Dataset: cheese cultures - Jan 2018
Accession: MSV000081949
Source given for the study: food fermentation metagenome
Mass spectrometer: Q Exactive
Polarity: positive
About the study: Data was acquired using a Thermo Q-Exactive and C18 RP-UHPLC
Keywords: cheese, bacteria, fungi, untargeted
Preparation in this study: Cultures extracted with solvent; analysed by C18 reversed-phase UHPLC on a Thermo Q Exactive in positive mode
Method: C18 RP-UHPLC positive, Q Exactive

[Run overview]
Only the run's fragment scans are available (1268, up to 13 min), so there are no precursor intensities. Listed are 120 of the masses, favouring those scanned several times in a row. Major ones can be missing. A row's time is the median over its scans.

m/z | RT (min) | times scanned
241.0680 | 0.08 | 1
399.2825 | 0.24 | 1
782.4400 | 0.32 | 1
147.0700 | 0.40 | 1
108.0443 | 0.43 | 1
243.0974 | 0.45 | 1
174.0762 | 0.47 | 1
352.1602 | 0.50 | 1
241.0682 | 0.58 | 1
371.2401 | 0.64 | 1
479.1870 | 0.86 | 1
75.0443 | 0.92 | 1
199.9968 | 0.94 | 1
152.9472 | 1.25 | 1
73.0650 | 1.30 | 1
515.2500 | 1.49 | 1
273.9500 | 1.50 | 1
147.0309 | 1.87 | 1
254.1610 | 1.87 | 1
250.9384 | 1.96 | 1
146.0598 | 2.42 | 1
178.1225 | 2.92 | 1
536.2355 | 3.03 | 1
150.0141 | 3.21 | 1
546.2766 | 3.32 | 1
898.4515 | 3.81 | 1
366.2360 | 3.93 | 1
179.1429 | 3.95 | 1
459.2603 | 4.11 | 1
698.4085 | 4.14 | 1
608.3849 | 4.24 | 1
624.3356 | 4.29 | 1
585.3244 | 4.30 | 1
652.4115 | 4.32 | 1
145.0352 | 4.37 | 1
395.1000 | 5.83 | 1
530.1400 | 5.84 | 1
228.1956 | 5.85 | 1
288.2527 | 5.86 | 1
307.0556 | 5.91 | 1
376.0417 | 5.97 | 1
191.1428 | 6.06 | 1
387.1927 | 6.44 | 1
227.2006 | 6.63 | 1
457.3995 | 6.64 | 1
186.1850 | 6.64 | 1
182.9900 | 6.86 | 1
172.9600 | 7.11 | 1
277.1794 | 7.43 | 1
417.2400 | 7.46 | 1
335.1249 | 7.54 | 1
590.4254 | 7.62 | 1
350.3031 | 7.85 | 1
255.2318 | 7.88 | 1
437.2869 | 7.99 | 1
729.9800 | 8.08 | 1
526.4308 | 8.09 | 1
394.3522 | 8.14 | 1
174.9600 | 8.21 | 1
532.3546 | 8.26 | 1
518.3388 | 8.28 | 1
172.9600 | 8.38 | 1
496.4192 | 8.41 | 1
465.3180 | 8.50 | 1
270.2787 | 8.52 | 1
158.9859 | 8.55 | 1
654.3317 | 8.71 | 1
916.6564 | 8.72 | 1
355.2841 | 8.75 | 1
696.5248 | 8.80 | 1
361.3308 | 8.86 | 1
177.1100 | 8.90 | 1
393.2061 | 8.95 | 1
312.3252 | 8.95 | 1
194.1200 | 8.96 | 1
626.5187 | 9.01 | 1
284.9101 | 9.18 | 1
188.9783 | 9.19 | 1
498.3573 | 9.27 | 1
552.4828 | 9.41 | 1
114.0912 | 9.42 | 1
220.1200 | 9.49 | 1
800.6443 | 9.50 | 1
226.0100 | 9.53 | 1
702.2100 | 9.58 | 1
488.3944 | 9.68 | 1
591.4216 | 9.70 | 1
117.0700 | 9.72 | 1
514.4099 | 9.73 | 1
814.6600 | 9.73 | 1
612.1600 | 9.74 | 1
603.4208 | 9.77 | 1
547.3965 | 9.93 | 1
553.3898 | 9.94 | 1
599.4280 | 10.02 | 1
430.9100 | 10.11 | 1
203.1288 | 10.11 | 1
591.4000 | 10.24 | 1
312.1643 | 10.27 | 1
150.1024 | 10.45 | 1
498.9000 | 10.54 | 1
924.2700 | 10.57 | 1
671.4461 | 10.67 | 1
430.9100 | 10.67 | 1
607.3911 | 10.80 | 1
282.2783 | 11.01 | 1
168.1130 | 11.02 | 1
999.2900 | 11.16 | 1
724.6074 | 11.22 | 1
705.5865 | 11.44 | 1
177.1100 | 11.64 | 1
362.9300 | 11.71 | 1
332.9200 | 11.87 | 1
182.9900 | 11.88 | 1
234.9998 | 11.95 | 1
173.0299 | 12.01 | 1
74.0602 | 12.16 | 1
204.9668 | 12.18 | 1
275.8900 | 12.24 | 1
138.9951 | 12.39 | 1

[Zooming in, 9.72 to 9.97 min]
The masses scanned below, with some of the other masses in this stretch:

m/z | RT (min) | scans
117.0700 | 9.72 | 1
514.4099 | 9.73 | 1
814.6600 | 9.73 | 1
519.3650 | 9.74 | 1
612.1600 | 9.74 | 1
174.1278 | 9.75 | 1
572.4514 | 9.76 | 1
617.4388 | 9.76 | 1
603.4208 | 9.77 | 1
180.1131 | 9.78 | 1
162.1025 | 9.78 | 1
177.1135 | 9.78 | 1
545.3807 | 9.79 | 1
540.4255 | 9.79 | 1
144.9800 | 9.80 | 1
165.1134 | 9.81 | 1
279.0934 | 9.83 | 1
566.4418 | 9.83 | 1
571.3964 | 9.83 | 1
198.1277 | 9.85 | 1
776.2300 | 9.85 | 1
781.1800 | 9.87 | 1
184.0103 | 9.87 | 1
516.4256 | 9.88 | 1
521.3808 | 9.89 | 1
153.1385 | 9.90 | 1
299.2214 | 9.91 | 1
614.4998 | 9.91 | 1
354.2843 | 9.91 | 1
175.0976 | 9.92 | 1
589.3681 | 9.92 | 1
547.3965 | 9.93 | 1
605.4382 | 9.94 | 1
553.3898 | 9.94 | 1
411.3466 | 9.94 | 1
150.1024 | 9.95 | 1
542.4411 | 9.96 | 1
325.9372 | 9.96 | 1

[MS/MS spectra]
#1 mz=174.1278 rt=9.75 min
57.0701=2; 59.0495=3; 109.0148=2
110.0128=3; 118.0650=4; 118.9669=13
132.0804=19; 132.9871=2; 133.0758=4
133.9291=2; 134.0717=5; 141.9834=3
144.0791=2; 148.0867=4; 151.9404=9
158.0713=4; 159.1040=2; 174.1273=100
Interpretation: Tentatively 2,2,4-Trimethyl-1,2-dihydroquinoline, CC1=CC(C)(C)Nc2ccccc21 (C12H15N, [M+H]+).

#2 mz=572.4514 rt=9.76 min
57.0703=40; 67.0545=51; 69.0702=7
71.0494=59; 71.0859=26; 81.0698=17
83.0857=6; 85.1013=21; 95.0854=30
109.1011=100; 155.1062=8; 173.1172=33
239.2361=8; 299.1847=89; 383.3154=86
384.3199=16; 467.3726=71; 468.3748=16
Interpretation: Best ion formula, uncertain: C32H62NO7+.
Assigned peaks: 57.0703 C4H9+; 67.0545 C5H7+; 69.0702 C5H9+; 71.0494 C4H7O+; 71.0859 C5H11+; 81.0698 C6H9+; 83.0857 C6H11+; 85.1013 C6H13+; 95.0854 C7H11+; 109.1011 C8H13+; 155.1062 C9H15O2+; 173.1172 C9H17O3+; 239.2361 C16H31O+; 299.1847 C16H27O5+; 383.3154 C23H43O4+ loss of C9H19NO3; 467.3726 C28H51O5+ loss of C4H11NO2

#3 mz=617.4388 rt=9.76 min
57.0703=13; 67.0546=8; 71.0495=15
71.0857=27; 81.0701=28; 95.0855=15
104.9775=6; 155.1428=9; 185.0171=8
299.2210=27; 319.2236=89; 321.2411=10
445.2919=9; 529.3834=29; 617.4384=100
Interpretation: Fragments with one fitting formula: 95.0855 C7H11+, 81.0701 C6H9+, 71.0857 C5H11+, 71.0495 C4H7O+, 67.0546 C5H7+, 57.0703 C4H9+. Tentative formulas, best first: C35H62NaO7+, score 0.32. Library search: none.

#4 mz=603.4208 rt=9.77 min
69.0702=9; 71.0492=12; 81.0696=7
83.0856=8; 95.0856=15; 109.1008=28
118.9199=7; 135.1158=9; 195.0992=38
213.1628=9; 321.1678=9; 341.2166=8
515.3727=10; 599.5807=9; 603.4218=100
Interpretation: Fragments with one fitting formula: 109.1008 C8H13+, 95.0856 C7H11+, 83.0856 C6H11+, 81.0696 C6H9+, 71.0492 C4H7O+, 69.0702 C5H9+. No confident formula. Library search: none.

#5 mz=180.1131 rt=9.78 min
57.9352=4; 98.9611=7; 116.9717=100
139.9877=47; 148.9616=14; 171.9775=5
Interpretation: Likely inorganic or metal-containing ion. (p = 0.80)

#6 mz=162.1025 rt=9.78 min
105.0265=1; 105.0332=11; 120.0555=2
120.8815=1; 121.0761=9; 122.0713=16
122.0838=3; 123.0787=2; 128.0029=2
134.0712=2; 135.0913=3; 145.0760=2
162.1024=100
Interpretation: The ion is C9H12N3+. (p = 1.00).
Assigned peaks: 120.0555 C6H6N3+ loss of C3H6; 121.0761 C7H9N2+ loss of C2H3N; 122.0713 C6H8N3+ loss of C3H4; 122.0838 C7H10N2+•; 134.0712 C7H8N3+ loss of C2H4; 135.0913 C8H11N2+ loss of HCN; 145.0760 C9H9N2+ loss of NH3; 162.1024 C9H12N3+ precursor

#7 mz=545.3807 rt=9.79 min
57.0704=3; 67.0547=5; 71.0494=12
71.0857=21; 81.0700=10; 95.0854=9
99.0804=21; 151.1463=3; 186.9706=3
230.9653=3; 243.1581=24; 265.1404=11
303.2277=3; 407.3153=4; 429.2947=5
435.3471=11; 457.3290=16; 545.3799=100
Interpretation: Best ion formula, uncertain: C31H54NaO6+.
Assigned peaks: 57.0704 C4H9+; 67.0547 C5H7+; 71.0494 C4H7O+; 71.0857 C5H11+; 81.0700 C6H9+; 95.0854 C7H11+; 99.0804 C6H11O+; 243.1581 C13H23O4+; 265.1404 C13H22NaO4+; 407.3153 C25H43O4+ loss of C6H11NaO2; 435.3471 C27H47O4+ loss of C4H7NaO2; 545.3799 C31H54NaO6+ precursor

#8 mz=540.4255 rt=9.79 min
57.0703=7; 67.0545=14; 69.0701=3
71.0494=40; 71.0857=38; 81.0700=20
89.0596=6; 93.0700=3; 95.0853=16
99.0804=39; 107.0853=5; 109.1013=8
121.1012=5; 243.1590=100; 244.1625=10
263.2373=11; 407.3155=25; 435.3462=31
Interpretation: Best ion formula, uncertain: C31H58NO6+.
Assigned peaks: 57.0703 C4H9+; 67.0545 C5H7+; 71.0494 C4H7O+; 71.0857 C5H11+; 81.0700 C6H9+; 95.0853 C7H11+; 99.0804 C6H11O+; 107.0853 C8H11+; 109.1013 C8H13+; 121.1012 C9H13+; 243.1590 C13H23O4+; 263.2373 C18H31O+; 407.3155 C25H43O4+ loss of C6H15NO2; 435.3462 C27H47O4+ loss of C4H11NO2

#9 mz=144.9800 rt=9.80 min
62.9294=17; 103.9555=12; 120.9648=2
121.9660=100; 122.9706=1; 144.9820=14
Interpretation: Likely inorganic or metal-containing ion. A better scan would help confirm this. (p = 0.78)

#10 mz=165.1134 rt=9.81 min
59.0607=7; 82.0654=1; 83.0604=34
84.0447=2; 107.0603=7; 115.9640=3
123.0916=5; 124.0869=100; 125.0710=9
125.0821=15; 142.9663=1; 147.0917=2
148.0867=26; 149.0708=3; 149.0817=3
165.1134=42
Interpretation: The ion is C8H13N4+. (p = 1.00).
Assigned peaks: 59.0607 C2H7N2+ loss of C6H6N2; 83.0604 C4H7N2+ loss of C4H6N2; 107.0603 C6H7N2+ loss of C2H6N2; 123.0916 C7H11N2+ loss of CH2N2; 124.0869 C6H10N3+ loss of C2H3N; 125.0821 C5H9N4+ loss of C3H4; 148.0867 C8H10N3+ loss of NH3; 165.1134 C8H13N4+ precursor

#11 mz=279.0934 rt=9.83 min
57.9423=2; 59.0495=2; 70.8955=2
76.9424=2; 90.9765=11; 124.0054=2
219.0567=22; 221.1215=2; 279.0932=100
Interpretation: The ion is C18H16OP+. A better scan would help confirm this.

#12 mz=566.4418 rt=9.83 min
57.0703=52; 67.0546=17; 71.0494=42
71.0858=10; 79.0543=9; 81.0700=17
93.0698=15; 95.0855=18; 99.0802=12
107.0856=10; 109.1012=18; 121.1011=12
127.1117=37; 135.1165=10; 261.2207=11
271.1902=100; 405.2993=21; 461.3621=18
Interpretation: triacylglycerol; TG 30:3; C33H56O6; [M+NH4]+.
Assigned peaks: 57.0703 C4H9+; 67.0546 C5H7+; 71.0494 C4H7O+; 71.0858 C5H11+; 79.0543 C6H7+; 81.0700 C6H9+; 93.0698 C7H9+; 95.0855 C7H11+; 99.0802 C6H11O+; 107.0856 C8H11+; 109.1012 C8H13+; 121.1011 C9H13+; 127.1117 C8H15O+; 135.1165 C10H15+; 261.2207 C18H29O+; 271.1902 C15H27O4+; 405.2993 C25H41O4+ loss of C8H19NO2; 461.3621 C29H49O4+ loss of C4H11NO2

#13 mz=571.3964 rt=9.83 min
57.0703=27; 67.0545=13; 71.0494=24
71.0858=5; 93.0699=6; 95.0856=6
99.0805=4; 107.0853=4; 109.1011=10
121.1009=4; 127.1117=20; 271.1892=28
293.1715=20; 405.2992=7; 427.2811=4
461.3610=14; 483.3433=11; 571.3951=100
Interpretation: Elutes with scan 12, and together they fit one molecule, C33H56O6, as [M+NH4]+ there and [M+Na]+ here. So this ion is probably C33H56NaO6+.
Assigned peaks: 57.0703 C4H9+; 67.0545 C5H7+; 71.0494 C4H7O+; 71.0858 C5H11+; 93.0699 C7H9+; 95.0856 C7H11+; 99.0805 C6H11O+; 107.0853 C8H11+; 109.1011 C8H13+; 121.1009 C9H13+; 127.1117 C8H15O+; 271.1892 C15H27O4+; 293.1715 C15H26NaO4+; 427.2811 C25H40NaO4+ loss of C8H16O2; 483.3433 C29H48NaO4+ loss of C4H8O2; 571.3951 C33H56NaO6+ precursor

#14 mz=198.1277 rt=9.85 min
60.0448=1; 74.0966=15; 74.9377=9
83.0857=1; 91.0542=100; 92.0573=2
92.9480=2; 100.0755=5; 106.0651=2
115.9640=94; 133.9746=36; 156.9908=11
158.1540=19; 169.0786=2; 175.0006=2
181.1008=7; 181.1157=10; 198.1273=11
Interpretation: The ion is C14H16N+. Some main peaks are unassigned, so the spectrum may be mixed.

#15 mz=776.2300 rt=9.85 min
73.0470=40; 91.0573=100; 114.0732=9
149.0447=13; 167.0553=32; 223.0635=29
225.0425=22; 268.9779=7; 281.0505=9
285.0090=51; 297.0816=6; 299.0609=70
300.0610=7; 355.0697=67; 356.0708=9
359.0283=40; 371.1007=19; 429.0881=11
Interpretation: Likely siloxane background ion. (p = 0.95)

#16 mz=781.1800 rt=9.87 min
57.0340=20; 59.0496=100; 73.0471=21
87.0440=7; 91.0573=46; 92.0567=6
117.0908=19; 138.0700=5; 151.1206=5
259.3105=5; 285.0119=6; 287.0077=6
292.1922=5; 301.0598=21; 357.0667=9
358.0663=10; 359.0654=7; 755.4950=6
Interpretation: Fragments with one fitting formula: 87.0440 C4H7O2+, 59.0496 C3H7O+, 57.0340 C3H5O+. No confident formula. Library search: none.

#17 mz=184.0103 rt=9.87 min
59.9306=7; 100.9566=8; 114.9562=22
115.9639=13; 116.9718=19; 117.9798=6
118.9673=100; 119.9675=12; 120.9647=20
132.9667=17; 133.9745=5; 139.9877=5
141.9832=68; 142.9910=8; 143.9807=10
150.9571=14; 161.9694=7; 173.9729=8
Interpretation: Likely inorganic or metal-containing ion. (p = 0.80)

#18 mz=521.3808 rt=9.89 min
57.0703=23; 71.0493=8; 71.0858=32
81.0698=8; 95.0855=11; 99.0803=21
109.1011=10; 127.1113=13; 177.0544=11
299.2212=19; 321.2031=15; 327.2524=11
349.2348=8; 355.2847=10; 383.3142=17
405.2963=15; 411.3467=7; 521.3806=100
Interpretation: Best ion formula, uncertain: C29H54NaO6+.
Assigned peaks: 57.0703 C4H9+; 71.0493 C4H7O+; 71.0858 C5H11+; 81.0698 C6H9+; 95.0855 C7H11+; 99.0803 C6H11O+; 109.1011 C8H13+; 127.1113 C8H15O+; 177.0544 C10H9O3+; 299.2212 C17H31O4+; 321.2031 C17H30NaO4+; 327.2524 C19H35O4+ loss of C10H19NaO2; 349.2348 C19H34NaO4+ loss of C10H20O2; 355.2847 C21H39O4+ loss of C8H15NaO2; 405.2963 C23H42NaO4+ loss of C6H12O2; 411.3467 C25H47O4+ loss of C4H7NaO2; 521.3806 C29H54NaO6+ precursor

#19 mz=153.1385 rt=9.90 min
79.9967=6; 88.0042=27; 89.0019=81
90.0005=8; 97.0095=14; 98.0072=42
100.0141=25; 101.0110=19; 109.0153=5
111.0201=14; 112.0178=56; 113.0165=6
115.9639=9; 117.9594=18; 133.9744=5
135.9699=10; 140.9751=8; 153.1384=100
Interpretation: The ion is C9H17N2+. Another ion of the same compound would help confirm this. Some main peaks are unassigned, so the spectrum may be mixed.

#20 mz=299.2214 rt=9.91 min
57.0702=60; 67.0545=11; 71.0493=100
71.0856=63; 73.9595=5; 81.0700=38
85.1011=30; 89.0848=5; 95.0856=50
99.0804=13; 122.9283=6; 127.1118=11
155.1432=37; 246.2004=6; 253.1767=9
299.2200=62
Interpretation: Best ion formula, uncertain: C17H31O4+. (p = 0.57).
Assigned peaks: 57.0702 C4H9+; 67.0545 C5H7+; 71.0493 C4H7O+; 71.0856 C5H11+; 81.0700 C6H9+; 85.1011 C6H13+; 95.0856 C7H11+; 99.0804 C6H11O+; 127.1118 C8H15O+ loss of C9H16O3; 155.1432 C10H19O+ loss of C7H12O3; 299.2200 C17H31O4+ precursor

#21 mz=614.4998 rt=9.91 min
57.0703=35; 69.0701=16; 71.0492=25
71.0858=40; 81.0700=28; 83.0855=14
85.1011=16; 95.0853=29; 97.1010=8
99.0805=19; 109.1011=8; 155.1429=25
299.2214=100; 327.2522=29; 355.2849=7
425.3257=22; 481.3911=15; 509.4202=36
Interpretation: Best ion formula, uncertain: C35H68NO7+.
Assigned peaks: 57.0703 C4H9+; 69.0701 C5H9+; 71.0492 C4H7O+; 71.0858 C5H11+; 81.0700 C6H9+; 83.0855 C6H11+; 85.1011 C6H13+; 95.0853 C7H11+; 97.1010 C7H13+; 99.0805 C6H11O+; 109.1011 C8H13+; 155.1429 C10H19O+; 299.2214 C17H31O4+; 327.2522 C19H35O4+; 355.2849 C21H39O4+; 425.3257 C25H45O5+ loss of C10H23NO2; 481.3911 C32H51NO2+•; 509.4202 C31H57O5+ loss of C4H11NO2

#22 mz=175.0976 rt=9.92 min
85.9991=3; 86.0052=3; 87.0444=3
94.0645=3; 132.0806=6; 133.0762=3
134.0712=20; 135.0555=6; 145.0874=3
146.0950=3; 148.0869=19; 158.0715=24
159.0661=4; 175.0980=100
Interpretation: The ion is C9H11N4+. A better scan would help confirm this. (p = 0.98).
Assigned peaks: 94.0645 C6H8N+ loss of C3H3N3; 133.0762 C8H9N2+ loss of CH2N2; 134.0712 C7H8N3+ loss of C2H3N; 148.0869 C8H10N3+ loss of HCN; 158.0715 C9H8N3+ loss of NH3; 159.0661 C8H7N4+ loss of CH4; 175.0980 C9H11N4+ precursor

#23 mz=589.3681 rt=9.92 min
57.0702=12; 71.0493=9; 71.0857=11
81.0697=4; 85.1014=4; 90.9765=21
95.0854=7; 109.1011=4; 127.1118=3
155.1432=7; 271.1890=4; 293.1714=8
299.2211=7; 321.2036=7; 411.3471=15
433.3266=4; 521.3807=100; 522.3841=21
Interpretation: Fragments with one fitting formula: 155.1432 C10H19O+, 95.0854 C7H11+, 71.0857 C5H11+, 71.0493 C4H7O+, 57.0702 C4H9+. No confident formula. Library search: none.

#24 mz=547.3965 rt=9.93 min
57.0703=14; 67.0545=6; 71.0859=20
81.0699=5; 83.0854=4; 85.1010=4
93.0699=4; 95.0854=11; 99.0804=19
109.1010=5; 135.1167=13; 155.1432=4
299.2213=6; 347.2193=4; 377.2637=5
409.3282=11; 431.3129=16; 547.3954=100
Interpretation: Best ion formula, uncertain: C31H56NaO6+.
Assigned peaks: 57.0703 C4H9+; 67.0545 C5H7+; 71.0859 C5H11+; 81.0699 C6H9+; 83.0854 C6H11+; 85.1010 C6H13+; 93.0699 C7H9+; 95.0854 C7H11+; 99.0804 C6H11O+; 109.1010 C8H13+; 135.1167 C10H15+; 155.1432 C10H19O+; 299.2213 C17H31O4+; 347.2193 C19H32NaO4+; 409.3282 C23H46NaO4+ loss of C8H10O2; 431.3129 C25H44NaO4+ loss of C6H12O2; 547.3954 C31H56NaO6+ precursor

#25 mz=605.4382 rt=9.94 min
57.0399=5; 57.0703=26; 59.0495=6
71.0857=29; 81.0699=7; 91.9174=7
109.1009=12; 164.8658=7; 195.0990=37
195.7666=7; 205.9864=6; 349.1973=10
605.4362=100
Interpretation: Tentatively CCCCCCCCCCCCCCCCCCCCCC(=O)OCC1OC2OC(C)(C)OC2C2OC(C)(C)OC12 or a related isomer (C34H62O7, [M+Na]+). (p = 0.59).
Assigned peaks: 57.0703 C4H9+; 59.0495 C3H7O+; 71.0857 C5H11+; 81.0699 C6H9+; 109.1009 C8H13+; 195.0990 C9H16NaO3+; 349.1973 C18H30NaO5+; 605.4362 C34H62NaO7+ precursor

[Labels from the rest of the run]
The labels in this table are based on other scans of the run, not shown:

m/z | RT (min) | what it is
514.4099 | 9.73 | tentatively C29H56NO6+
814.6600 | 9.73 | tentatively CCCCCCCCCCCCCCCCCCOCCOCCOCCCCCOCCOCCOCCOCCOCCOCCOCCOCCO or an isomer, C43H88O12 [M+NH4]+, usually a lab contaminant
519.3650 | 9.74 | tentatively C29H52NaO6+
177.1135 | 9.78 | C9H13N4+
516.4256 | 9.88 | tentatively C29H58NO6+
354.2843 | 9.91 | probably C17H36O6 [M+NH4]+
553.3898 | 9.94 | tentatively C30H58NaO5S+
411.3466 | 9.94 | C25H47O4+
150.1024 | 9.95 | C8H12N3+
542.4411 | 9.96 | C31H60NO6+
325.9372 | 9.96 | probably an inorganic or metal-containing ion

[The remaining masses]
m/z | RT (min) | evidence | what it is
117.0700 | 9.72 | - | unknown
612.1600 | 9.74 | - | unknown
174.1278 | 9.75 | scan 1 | tentatively 2,2,4-Trimethyl-1,2-dihydroquinoline, C12H15N [M+H]+, usually a lab contaminant
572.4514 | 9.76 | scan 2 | tentatively C32H62NO7+
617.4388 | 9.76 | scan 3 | unknown
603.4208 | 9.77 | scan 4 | unknown
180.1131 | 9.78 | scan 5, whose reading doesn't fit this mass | unknown
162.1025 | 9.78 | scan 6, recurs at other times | C9H12N3+ (perhaps background, or a peak's tail)
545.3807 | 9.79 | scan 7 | tentatively C31H54NaO6+
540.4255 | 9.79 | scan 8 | tentatively C31H58NO6+
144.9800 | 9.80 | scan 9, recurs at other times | probably an inorganic or metal-containing ion (perhaps background, or a peak's tail)
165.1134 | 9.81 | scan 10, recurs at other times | C8H13N4+ (perhaps background, or a peak's tail)
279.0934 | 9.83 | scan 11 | probably C18H16OP+
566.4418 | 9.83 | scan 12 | TG 30:3, C33H56O6 [M+NH4]+
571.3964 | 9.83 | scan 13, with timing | probably [M+Na]+ of the molecule that gives 566.4418 (TG 30:3)
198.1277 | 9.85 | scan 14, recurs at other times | probably C14H16N+ (the spectrum may be mixed) (perhaps background, or a peak's tail)
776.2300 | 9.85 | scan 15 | probably a siloxane background ion
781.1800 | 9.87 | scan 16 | unknown
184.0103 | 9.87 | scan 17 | probably an inorganic or metal-containing ion
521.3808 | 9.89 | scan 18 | tentatively C29H54NaO6+
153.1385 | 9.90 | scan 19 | probably C9H17N2+ (the spectrum may be mixed)
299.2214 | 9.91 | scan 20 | tentatively C17H31O4+
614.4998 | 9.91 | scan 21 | tentatively C35H68NO7+
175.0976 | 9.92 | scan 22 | probably C9H11N4+
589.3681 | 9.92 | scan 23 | unknown
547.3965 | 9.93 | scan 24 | tentatively C31H56NaO6+
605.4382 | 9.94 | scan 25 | tentatively CCCCCCCCCCCCCCCCCCCCCC(=O)OCC1OC2OC(C)(C)OC2C2OC(C)(C)OC12 or an isomer, C34H62O7 [M+Na]+

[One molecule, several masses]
- At 9.83 min, 2 masses probably come from one molecule, TG 30:3 (C33H56O6): 566.4418 [M+NH4]+ and 571.3964 [M+Na]+.